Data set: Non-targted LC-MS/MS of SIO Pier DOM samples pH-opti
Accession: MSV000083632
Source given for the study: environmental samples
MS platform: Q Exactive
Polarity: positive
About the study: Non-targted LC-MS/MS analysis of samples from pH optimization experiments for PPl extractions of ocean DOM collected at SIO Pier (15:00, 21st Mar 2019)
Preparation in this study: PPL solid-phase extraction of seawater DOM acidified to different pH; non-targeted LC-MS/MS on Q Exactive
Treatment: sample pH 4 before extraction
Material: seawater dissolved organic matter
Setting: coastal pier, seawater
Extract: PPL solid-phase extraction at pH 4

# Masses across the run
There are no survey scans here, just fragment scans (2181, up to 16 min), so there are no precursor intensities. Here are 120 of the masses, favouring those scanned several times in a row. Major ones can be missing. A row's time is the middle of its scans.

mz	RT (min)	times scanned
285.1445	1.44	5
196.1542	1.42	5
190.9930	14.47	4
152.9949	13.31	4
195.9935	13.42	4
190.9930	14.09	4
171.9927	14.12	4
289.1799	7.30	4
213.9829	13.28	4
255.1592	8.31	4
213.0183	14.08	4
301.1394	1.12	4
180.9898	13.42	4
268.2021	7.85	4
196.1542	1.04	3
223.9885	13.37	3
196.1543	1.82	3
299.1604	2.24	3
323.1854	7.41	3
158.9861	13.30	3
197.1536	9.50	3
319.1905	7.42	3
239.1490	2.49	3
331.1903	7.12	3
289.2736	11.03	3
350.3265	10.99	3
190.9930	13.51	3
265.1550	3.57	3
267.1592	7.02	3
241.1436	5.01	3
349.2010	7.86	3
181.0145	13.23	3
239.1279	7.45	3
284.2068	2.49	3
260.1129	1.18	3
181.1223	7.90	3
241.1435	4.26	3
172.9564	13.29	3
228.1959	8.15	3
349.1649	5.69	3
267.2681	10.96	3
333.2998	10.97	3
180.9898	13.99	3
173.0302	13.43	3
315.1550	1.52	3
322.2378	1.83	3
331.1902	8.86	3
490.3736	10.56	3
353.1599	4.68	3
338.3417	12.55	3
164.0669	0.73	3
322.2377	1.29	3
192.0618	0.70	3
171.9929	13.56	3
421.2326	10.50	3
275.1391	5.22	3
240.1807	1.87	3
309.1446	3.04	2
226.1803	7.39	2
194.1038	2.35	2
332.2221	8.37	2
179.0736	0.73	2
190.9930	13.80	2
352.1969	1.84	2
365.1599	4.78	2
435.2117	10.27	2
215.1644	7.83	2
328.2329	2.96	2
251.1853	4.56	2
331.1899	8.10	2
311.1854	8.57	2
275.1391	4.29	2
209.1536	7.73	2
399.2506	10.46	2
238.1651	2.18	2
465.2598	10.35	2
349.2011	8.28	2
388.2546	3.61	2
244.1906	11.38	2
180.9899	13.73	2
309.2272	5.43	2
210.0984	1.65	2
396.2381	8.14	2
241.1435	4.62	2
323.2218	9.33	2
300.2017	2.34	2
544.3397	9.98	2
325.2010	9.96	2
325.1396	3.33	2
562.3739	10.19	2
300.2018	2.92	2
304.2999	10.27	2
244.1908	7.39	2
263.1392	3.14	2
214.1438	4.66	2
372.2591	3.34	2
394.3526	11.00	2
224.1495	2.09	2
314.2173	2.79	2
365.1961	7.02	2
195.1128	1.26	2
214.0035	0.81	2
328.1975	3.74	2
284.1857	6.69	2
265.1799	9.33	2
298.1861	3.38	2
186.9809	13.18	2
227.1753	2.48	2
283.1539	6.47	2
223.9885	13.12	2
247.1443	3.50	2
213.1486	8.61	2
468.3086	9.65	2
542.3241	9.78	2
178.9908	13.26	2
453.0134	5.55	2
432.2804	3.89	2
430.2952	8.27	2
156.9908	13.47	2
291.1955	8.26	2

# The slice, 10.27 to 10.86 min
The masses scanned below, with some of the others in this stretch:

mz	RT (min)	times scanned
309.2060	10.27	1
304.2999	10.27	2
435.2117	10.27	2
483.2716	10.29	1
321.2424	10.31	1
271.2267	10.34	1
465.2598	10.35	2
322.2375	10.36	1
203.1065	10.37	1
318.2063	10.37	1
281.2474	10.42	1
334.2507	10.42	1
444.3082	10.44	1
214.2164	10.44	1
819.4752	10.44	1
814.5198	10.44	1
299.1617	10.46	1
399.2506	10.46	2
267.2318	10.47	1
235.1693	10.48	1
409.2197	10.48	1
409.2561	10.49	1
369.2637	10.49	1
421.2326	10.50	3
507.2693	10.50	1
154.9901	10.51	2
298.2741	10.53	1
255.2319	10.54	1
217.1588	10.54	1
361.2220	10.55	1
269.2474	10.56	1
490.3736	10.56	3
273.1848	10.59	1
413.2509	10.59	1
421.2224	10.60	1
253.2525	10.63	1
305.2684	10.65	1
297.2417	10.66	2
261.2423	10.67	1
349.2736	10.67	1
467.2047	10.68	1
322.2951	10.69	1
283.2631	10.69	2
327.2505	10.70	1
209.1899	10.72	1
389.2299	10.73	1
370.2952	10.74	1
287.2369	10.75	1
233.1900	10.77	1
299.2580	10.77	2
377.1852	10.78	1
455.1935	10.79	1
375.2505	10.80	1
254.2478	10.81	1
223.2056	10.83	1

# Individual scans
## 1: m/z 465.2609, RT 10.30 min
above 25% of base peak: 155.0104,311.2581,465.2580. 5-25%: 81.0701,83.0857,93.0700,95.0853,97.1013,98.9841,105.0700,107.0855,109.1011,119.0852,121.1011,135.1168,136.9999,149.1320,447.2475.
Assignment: Peaks explained: 311.2581 C19H35O3+, 155.0104 C3H8O5P+, 121.1011 C9H13+, 98.9841 H4O4P+, 97.1013 C7H13+, 83.0857 C6H11+. A weak lead: LPG 16:1, C22H43O9P, [M+H-H2O]+. (p = 0.59)

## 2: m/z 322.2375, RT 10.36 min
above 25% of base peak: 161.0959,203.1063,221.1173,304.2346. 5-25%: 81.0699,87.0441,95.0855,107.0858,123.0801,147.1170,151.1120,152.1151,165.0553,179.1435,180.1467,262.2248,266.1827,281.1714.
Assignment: Ranked ion formulas (unconfirmed): C19H32NO3+, score 0.65. The first would be C19H31NO3 as [M+H]+. Assuming C19H32NO3+: assigned product ions: 221.1173 C13H17O3+, 161.0959 C11H13O+, 95.0855 C7H11+.

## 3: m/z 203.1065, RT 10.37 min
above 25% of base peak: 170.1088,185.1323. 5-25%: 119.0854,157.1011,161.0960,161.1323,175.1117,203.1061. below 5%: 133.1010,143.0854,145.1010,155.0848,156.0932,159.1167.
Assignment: Losses from the precursor: C2H2O to 161.0960, CH2O2 to 157.1011. Assigned product ions: 175.1117 C12H15O+, 161.0960 C11H13O+, 157.1011 C12H13+, 119.0854 C9H11+. The ion is C13H15O2+.

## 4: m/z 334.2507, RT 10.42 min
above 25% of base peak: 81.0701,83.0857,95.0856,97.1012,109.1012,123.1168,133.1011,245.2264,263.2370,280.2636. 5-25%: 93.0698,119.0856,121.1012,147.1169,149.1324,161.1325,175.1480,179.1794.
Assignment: By mass alone: 109.1012 C8H13+, 97.1012 C7H13+, 95.0856 C7H11+, 83.0857 C6H11+, 81.0701 C6H9+.

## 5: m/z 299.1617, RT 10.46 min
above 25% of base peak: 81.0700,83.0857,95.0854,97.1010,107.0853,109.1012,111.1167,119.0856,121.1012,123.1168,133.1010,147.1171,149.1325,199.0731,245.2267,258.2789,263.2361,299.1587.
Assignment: Best ion formula, uncertain: C12H28O6P+. Possibly formed in the source. (p = 0.89)

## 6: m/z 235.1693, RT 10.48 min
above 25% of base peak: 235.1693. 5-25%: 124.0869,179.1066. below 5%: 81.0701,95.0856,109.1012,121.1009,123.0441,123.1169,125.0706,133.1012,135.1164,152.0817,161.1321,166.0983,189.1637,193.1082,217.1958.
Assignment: Losses from the precursor: C4H8 to 179.1066. Fragment formulas: 179.1066 C11H15O2+, 123.0441 C7H7O2+, 95.0856 C7H11+, 81.0701 C6H9+. Ion C15H23O2+, likely [M+H]+ of C15H22O2; structure open. (p = 0.82)

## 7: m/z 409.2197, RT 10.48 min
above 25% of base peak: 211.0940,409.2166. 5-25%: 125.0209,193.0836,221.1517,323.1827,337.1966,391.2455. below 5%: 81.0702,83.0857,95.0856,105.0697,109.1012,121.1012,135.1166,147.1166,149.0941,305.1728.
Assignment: Ion C20H34NaO7+, likely [M+Na]+ of C20H34O7; structure open. (p = 0.79)

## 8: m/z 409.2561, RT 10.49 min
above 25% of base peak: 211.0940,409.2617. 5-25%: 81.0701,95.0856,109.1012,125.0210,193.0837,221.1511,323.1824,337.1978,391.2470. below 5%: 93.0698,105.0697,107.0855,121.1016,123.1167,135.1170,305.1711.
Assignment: By mass alone: 109.1012 C8H13+, 95.0856 C7H11+, 81.0701 C6H9+. Ranked ion formulas (unconfirmed): C21H38NaO6+, score 0.25.

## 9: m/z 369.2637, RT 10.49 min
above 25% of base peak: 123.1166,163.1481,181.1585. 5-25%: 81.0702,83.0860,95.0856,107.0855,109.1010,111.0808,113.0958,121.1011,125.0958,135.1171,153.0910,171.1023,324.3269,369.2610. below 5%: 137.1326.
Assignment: Best ion formula, uncertain: C21H37O5+. (p = 0.82)

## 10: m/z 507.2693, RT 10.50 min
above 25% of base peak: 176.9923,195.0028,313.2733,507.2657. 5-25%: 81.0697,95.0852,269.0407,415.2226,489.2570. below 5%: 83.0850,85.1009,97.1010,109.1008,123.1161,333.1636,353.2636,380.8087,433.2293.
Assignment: By mass alone: 109.1008 C8H13+, 95.0852 C7H11+, 85.1009 C6H13+, 81.0697 C6H9+. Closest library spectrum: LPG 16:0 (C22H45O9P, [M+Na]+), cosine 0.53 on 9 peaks; too weak to name it.

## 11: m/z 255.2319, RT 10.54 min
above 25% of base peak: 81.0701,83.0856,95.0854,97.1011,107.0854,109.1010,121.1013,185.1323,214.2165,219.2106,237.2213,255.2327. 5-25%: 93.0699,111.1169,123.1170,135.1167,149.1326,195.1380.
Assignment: Losses from the precursor: H2O to 237.2213, 2 H2O to 219.2106. Assigned product ions: 237.2213 C16H29O+, 97.1011 C7H13+. The ion is C16H31O2+. (p = 1.00) Likely class: Fatty Acyls.

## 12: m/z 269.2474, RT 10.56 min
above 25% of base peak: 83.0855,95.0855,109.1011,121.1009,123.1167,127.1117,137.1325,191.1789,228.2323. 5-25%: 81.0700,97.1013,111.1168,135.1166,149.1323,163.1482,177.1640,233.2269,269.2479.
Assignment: Losses from the precursor: 2 H2O to 233.2269. Assigned product ions: 191.1789 C14H23+, 137.1325 C10H17+, 123.1167 C9H15+, 109.1011 C8H13+, 95.0855 C7H11+, 83.0855 C6H11+. Ion C17H33O2+, likely [M+H]+ of C17H32O2; structure open. (p = 0.83)

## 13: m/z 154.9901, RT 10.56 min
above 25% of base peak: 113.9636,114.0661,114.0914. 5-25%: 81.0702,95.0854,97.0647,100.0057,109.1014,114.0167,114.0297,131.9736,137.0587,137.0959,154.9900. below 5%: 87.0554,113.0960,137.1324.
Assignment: Unassigned.

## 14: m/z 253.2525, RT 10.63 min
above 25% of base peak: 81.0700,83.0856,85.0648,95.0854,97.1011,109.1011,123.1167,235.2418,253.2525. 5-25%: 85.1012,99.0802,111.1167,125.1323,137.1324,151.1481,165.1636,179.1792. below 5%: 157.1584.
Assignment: Fragment formulas: 123.1167 C9H15+, 109.1011 C8H13+, 97.1011 C7H13+, 95.0854 C7H11+, 83.0856 C6H11+, 81.0700 C6H9+. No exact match. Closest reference: Ambroxdiol, CC1(C)CCCC2(C)C1CCC(C)(O)C2CCO ([M+H-H2O]+ 237.2213), shifted by +16.0313 (+CH4). That gives C17H33O+. The formula is firmer than the structure.

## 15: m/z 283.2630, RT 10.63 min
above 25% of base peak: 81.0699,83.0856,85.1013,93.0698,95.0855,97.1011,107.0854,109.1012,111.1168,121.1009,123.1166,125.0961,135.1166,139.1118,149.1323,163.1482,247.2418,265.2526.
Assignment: Assigned product ions: 95.0855 C7H11+, 81.0699 C6H9+. The ion is C18H35O2+. (p = 1.00)

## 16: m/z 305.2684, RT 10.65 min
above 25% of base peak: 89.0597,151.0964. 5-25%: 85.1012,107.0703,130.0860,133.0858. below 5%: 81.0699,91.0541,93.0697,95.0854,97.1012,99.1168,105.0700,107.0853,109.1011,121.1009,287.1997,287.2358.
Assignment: Assigned ions: 151.0964 C6H15O4+, 107.0703 C4H11O3+, 85.1012 C6H13+. [M+H]+ of C17H36O4; probably 2-[2-(2-undecoxyethoxy)ethoxy]ethanol, CCCCCCCCCCCOCCOCCOCCO or a near isomer. (p = 0.70) Likely class: Organooxygen compounds.

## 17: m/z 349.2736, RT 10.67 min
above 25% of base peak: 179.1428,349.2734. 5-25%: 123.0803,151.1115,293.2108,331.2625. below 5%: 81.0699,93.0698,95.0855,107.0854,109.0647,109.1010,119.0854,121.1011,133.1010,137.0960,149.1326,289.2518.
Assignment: Losses from the precursor: H2O to 331.2625, C4H8 to 293.2108. Fragment formulas: 331.2625 C22H35O2+, 293.2108 C18H29O3+, 179.1428 C12H19O+, 151.1115 C10H15O+, 123.0803 C8H11O+, 95.0855 C7H11+. [M+H]+ of C22H36O3; a weak lead is 12,15-Epoxy-13,14-dimethyleicosa-10,12,14-trienoic acid, CCCCCc1oc(C=CCCCCCCCCC(=O)O)c(C)c1C or something close to it. (p = 0.52)

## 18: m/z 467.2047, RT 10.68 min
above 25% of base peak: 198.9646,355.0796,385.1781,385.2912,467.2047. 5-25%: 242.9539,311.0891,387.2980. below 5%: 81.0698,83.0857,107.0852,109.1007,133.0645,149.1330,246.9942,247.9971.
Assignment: By mass alone: 133.0645 C9H9O+, 109.1007 C8H13+, 107.0852 C8H11+, 83.0857 C6H11+, 81.0698 C6H9+.

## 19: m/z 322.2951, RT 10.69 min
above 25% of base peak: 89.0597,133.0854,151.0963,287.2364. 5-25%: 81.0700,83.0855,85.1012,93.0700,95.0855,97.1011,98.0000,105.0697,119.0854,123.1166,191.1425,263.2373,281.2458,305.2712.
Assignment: Appears at about the same time as scan 16, and together they fit one molecule, C17H36O4, as [M+H]+ there and [M+NH4]+ here. So this ion is probably C17H40NO4+.
Chance of each structure for C17H36O4 [M+NH4]+: 2-[2-(2-undecoxyethoxy)ethoxy]ethanol, CCCCCCCCCCCOCCOCCOCCO, p=47%; other, p=53%

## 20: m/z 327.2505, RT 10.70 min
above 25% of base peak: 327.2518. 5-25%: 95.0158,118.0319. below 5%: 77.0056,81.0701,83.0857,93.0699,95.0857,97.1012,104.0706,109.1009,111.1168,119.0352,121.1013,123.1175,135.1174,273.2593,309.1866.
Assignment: Appears at about the same time as scan 16, and the two masses fit one molecule, C17H36O4, as [M+H]+ there and [M+Na]+ here. So this ion is probably C17H36NaO4+.

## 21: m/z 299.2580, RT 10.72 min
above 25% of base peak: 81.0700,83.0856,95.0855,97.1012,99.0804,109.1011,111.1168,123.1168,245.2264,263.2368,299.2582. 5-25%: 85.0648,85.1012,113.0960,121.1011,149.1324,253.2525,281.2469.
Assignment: Fragments: 97.1012 C7H13+, 95.0855 C7H11+, 83.0856 C6H11+, 81.0700 C6H9+. The ion is C18H35O3+. (p = 1.00)

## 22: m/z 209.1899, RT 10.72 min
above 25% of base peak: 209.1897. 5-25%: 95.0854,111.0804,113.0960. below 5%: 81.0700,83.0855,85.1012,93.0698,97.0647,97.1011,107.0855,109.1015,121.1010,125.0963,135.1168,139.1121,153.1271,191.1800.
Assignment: The ion is C14H25O+. (p = 1.00)

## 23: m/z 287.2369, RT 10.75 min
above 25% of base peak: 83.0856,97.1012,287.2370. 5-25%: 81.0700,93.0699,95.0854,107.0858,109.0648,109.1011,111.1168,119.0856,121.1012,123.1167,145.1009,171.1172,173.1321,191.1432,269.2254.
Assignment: Peaks explained: 109.1011 C8H13+, 97.1012 C7H13+, 95.0854 C7H11+, 83.0856 C6H11+. The ion is C20H31O+. (p = 1.00)

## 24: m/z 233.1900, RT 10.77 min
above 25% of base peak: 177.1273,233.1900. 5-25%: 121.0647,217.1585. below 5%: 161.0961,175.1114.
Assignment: Assigned product ions: 217.1585 C15H21O+, 177.1273 C12H17O+, 175.1114 C12H15O+, 121.0647 C8H9O+. The ion is C16H25O+. (p = 1.00)

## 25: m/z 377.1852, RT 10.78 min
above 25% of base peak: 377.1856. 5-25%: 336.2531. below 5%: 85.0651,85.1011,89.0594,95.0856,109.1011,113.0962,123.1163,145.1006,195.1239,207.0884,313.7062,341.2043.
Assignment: Ion C19H31NaO4P+, likely [M+Na]+ of C19H31O4P; structure open. (p = 0.86) Likely class: Organic phosphoric acids and derivatives. Another ion of the same compound would help confirm this.

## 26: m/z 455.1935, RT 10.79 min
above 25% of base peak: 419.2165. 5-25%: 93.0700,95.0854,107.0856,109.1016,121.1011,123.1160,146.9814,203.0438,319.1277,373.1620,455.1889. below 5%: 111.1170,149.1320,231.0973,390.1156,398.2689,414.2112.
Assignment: Losses from the precursor: HCl to 419.2165. By mass alone: 121.1011 C9H13+, 109.1016 C8H13+, 107.0856 C8H11+, 95.0854 C7H11+, 93.0700 C7H9+.

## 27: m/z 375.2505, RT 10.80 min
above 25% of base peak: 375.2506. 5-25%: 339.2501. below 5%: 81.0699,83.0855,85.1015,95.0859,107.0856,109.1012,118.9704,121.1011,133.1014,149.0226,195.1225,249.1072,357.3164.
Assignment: Assigned product ions: 109.1012 C8H13+, 81.0699 C6H9+. Best ion formula, uncertain: C21H36NaO4+.

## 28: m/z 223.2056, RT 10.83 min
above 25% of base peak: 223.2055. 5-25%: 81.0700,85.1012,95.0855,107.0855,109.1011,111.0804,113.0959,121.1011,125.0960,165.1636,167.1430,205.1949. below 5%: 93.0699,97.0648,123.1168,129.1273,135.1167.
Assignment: Assigned product ions: 167.1430 C11H19O+, 121.1011 C9H13+, 113.0959 C7H13O+, 109.1011 C8H13+, 95.0855 C7H11+, 85.1012 C6H13+. Ion C15H27O+, likely [M+H]+ of C15H26O; structure open. (p = 0.74)

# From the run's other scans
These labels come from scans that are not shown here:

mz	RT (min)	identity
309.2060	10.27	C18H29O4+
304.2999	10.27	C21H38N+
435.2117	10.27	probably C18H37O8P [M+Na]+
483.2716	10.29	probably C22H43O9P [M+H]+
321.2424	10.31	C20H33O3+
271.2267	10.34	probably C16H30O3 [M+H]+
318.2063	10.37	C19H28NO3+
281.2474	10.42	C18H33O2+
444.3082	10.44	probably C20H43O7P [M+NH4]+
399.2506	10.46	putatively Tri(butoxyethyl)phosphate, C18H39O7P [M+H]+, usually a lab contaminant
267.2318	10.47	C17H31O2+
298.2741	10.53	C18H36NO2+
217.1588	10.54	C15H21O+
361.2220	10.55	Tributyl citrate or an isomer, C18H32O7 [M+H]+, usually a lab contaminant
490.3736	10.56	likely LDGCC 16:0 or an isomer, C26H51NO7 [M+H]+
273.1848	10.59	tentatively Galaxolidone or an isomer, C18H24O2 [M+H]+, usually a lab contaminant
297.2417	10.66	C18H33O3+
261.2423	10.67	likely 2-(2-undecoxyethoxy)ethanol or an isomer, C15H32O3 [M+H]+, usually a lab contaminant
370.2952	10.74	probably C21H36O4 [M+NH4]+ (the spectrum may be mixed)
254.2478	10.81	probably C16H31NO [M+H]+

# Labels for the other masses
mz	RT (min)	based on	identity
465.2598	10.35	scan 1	tentatively LPG 16:1, C22H43O9P [M+H-H2O]+
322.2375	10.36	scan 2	unknown
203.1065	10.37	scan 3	probably C13H15O2+
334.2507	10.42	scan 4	unknown
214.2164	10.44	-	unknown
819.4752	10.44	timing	probably [2M+Na]+ of the molecule that gives 399.2506 (putatively Tri(butoxyethyl)phosphate), usually a lab contaminant
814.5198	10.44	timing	probably [2M+NH4]+ of the molecule that gives 399.2506 (putatively Tri(butoxyethyl)phosphate), usually a lab contaminant
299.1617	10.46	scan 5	tentatively C12H28O6P+
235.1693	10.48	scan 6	probably C15H22O2 [M+H]+
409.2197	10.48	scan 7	probably C20H34O7 [M+Na]+
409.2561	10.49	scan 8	unknown
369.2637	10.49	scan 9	tentatively C21H37O5+
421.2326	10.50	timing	probably [M+Na]+ of the molecule that gives 399.2506 (putatively Tri(butoxyethyl)phosphate), usually a lab contaminant
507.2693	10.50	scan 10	unknown
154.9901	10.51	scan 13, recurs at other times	unknown (perhaps background, or a peak's tail)
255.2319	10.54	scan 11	C16H31O2+
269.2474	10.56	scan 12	probably C17H32O2 [M+H]+
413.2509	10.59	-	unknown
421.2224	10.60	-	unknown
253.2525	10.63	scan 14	C17H33O+
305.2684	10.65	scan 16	likely 2-[2-(2-undecoxyethoxy)ethoxy]ethanol or an isomer, C17H36O4 [M+H]+, usually a lab contaminant
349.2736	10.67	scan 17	tentatively 12,15-Epoxy-13,14-dimethyleicosa-10,12,14-trienoic acid or an isomer, C22H36O3 [M+H]+
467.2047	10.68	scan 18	unknown
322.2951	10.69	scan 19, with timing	probably [M+NH4]+ of the molecule that gives 305.2684 (likely 2-[2-(2-undecoxyethoxy)ethoxy]ethanol or an isomer), usually a lab contaminant
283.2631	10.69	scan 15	C18H35O2+
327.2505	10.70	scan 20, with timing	probably [M+Na]+ of the molecule that gives 305.2684 (likely 2-[2-(2-undecoxyethoxy)ethoxy]ethanol or an isomer), usually a lab contaminant
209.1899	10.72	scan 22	C14H25O+
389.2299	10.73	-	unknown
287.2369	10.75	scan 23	C20H31O+
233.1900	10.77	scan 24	C16H25O+
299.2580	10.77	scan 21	C18H35O3+
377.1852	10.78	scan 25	probably C19H31O4P [M+Na]+
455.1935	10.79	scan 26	unknown
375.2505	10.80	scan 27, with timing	probably [M+Na]+ of the molecule that gives 370.2952 (C21H36O4)
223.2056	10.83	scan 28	probably C15H26O [M+H]+

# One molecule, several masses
- At 10.46 min, 4 masses probably come from one molecule, putatively Tri(butoxyethyl)phosphate (C18H39O7P), usually a lab contaminant: 399.2506 [M+H]+, 421.2326 [M+Na]+, 819.4752 [2M+Na]+ and 814.5198 [2M+NH4]+.
- At 10.65 min, 3 masses probably come from one molecule, likely 2-[2-(2-undecoxyethoxy)ethoxy]ethanol or an isomer (C17H36O4), usually a lab contaminant: 305.2684 [M+H]+, 327.2505 [M+Na]+ and 322.2951 [M+NH4]+.
- At 10.74 min, 2 masses probably come from one molecule, C21H36O4: 370.2952 [M+NH4]+ and 375.2505 [M+Na]+.